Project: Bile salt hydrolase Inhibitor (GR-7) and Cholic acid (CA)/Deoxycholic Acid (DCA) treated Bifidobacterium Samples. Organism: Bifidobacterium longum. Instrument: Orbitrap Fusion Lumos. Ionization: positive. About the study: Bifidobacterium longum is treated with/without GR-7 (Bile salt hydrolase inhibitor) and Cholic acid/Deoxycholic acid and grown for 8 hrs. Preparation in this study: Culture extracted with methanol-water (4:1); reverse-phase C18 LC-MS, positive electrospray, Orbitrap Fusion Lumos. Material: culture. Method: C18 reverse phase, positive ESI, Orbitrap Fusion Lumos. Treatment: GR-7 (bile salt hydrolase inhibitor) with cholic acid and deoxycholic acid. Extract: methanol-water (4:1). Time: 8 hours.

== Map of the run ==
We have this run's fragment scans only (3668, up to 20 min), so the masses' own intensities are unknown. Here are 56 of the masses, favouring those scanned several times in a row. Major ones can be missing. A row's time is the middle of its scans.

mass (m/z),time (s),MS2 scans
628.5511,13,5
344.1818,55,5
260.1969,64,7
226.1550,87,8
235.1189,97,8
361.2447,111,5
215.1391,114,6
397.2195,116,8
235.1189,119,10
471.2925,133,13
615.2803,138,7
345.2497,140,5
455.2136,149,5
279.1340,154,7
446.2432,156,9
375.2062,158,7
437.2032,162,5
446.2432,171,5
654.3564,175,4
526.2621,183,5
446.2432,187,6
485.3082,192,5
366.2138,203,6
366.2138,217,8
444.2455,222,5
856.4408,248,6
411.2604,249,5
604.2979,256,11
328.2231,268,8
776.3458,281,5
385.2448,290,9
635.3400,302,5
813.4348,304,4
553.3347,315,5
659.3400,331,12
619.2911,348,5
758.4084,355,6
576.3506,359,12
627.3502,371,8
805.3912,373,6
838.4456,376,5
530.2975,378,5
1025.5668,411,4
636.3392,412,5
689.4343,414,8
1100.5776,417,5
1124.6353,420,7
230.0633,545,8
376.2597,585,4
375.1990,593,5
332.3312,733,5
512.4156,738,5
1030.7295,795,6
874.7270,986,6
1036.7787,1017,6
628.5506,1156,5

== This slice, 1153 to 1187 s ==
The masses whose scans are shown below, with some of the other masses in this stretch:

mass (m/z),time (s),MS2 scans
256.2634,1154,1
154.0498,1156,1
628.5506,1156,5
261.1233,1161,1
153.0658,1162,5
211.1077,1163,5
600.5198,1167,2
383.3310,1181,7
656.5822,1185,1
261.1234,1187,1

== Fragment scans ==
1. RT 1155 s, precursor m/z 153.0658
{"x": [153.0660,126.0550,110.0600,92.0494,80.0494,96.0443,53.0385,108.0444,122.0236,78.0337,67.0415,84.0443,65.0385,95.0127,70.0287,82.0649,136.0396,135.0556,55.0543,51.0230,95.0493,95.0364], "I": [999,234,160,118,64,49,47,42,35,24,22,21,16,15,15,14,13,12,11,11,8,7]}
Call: [M+H]+ of C7H8N2O2: N1-Methyl-2-pyridone-5-carboxamide, Cn1cc(C(N)=O)ccc1=O, or an isomer much like it. (p = 0.97). Likely class: Pyridines and derivatives.
Possible structures for C7H8N2O2 [M+H]+ (probability): N1-Methyl-2-pyridone-5-carboxamide, Cn1cc(C(N)=O)ccc1=O, p=0.48 | other, p=0.52
Assigned peaks: 51.0230 C4H3+ loss of C3H6N2O2 | 53.0385 C4H5+ loss of C3H4N2O2 | 55.0543 C4H7+ loss of C3H2N2O2 | 65.0385 C5H5+ loss of C2H4N2O2 | 70.0287 C3H4NO+ loss of C4H5NO | 78.0337 C5H4N+ loss of C2H5NO2 | 80.0494 C5H6N+ loss of C2H3NO2 | 82.0649 C5H8N+ loss of C2HNO2 | 84.0443 C4H6NO+ loss of C3H3NO | 92.0494 C6H6N+ loss of CH3NO2 | 95.0127 C5H3O2+ loss of C2H6N2 | 96.0443 C5H6NO+ loss of C2H3NO | 108.0444 C6H6NO+ loss of CH3NO | 110.0600 C6H8NO+ loss of HNCO | 122.0236 C6H4NO2+ loss of CH5N | 126.0550 C6H8NO2+ loss of HCN | 135.0556 C7H7N2O+ loss of H2O | 136.0396 C7H6NO2+ loss of NH3 | 153.0660 C7H9N2O2+ precursor

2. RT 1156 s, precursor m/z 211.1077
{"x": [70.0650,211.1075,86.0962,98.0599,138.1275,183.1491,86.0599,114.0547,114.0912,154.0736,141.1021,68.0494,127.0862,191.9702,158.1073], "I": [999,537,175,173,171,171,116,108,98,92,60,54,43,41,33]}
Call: Likely formula C10H14N2O3 ([M+H]+, ion C10H15N2O3+). (p = 0.97). Likely class: Carboxylic acids and derivatives.
Possible structures for C10H14N2O3 [M+H]+ (probability): Cyclic-Pro-hyp, O=C1C2CC(O)CN2C(=O)C2CCCN12, p=0.30 | other, p=0.70
Assigned peaks: 68.0494 C4H6N+ loss of C6H9NO3 | 70.0650 C4H8N+ loss of C6H7NO3 | 86.0599 C4H8NO+ loss of C6H7NO2 | 86.0962 C5H12N+ loss of C5H3NO3 | 98.0599 C5H8NO+ loss of C5H7NO2 | 114.0547 C5H8NO2+ loss of C5H7NO | 114.0912 C6H12NO+ loss of C4H3NO2 | 127.0862 C6H11N2O+ loss of C4H4O2 | 141.1021 C7H13N2O+ loss of C3H2O2 | 211.1075 C10H15N2O3+ precursor

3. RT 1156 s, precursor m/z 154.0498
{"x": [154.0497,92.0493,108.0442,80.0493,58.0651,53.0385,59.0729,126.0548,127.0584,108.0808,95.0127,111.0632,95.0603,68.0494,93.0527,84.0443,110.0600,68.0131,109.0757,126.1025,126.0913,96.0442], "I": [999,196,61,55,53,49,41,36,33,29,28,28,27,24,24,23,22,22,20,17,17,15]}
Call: Likely formula C7H7NO3 ([M+H]+, ion C7H8NO3+). (p = 0.95).
Assigned peaks: 53.0385 C4H5+ loss of C3H3NO3 | 68.0131 C3H2NO+ loss of C4H6O2 | 68.0494 C4H6N+ loss of C3H2O3 | 80.0493 C5H6N+ loss of C2H2O3 | 84.0443 C4H6NO+ loss of C3H2O2 | 92.0493 C6H6N+ loss of CH2O3 | 95.0127 C5H3O2+ loss of C2H5NO | 96.0442 C5H6NO+ loss of C2H2O2 | 108.0442 C6H6NO+ loss of CH2O2 | 110.0600 C6H8NO+ loss of CO2 | 126.0548 C6H8NO2+ loss of CO | 154.0497 C7H8NO3+ precursor

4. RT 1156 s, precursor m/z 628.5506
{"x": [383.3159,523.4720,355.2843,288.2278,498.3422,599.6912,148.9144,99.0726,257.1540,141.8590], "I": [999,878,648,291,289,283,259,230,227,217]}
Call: Likely formula C37H70O6 ([M+NH4]+, ion C37H74NO6+). (p = 0.97). Likely class: Glycerolipids.
Assigned peaks: 257.1540 C17H21O2+ | 355.2843 C21H39O4+ | 383.3159 C23H43O4+ | 523.4720 C33H63O4+ loss of C4H11NO2

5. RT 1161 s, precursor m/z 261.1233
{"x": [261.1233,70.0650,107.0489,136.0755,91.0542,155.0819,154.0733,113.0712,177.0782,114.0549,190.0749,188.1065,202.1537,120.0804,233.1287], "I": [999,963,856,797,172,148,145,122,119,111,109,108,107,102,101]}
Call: Tentative: cyclo(tyrosyl-prolyl) (C14H16N2O3, [M+H]+), O=C1C(Cc2ccc(O)cc2)N=C(O)C2CCCN12, or a close isomer. (Carboxylic acids and derivatives).
Assigned peaks: 70.0650 C4H8N+ loss of C10H9NO3 | 107.0489 C7H7O+ loss of C7H10N2O2 | 113.0712 C5H9N2O+ loss of C9H8O2 | 136.0755 C8H10NO+ loss of C6H7NO2 | 154.0733 C7H10N2O2+• | 155.0819 C7H11N2O2+ loss of C7H6O | 188.1065 C12H14NO+ loss of C2H3NO2 | 233.1287 C13H17N2O2+ loss of CO | 261.1233 C14H17N2O3+ precursor

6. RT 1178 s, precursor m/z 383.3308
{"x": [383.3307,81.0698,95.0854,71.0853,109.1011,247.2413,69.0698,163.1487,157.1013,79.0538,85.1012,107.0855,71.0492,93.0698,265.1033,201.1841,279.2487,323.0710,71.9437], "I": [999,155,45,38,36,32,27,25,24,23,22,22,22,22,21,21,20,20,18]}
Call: The ion is C27H43O+. (p = 1.00). Likely class: Steroids and steroid derivatives.
Assigned peaks: 69.0698 C5H9+ | 71.0492 C4H7O+ | 71.0853 C5H11+ | 79.0538 C6H7+ | 81.0698 C6H9+ | 85.1012 C6H13+ | 93.0698 C7H9+ | 95.0854 C7H11+ | 107.0855 C8H11+ | 109.1011 C8H13+ | 157.1013 C12H13+ | 163.1487 C12H19+ | 247.2413 C18H31+ loss of C9H12O | 383.3307 C27H43O+ precursor

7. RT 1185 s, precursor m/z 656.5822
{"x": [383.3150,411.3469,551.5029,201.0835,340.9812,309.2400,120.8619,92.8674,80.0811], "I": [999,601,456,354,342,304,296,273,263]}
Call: Likely formula C39H74O6 ([M+NH4]+, ion C39H78NO6+). (p = 0.99). Likely class: Glycerolipids.
Assigned peaks: 383.3150 C23H43O4+ | 411.3469 C25H47O4+ | 551.5029 C35H67O4+ loss of C4H11NO2

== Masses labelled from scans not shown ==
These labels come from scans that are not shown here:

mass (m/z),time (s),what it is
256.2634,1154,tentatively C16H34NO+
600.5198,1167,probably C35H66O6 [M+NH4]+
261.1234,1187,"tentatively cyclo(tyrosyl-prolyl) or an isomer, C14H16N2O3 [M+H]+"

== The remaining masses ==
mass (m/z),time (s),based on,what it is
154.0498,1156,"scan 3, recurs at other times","probably C7H7NO3 [M+H]+ (perhaps background, or a peak's tail)"
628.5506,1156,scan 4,probably C37H70O6 [M+NH4]+
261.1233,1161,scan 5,"tentatively cyclo(tyrosyl-prolyl) or an isomer, C14H16N2O3 [M+H]+"
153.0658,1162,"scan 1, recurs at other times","N1-Methyl-2-pyridone-5-carboxamide or an isomer, C7H8N2O2 [M+H]+ (perhaps background, or a peak's tail)"
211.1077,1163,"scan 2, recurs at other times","probably C10H14N2O3 [M+H]+ (perhaps background, or a peak's tail)"
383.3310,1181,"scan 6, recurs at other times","C27H43O+ (perhaps background, or a peak's tail)"
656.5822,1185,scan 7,probably C39H74O6 [M+NH4]+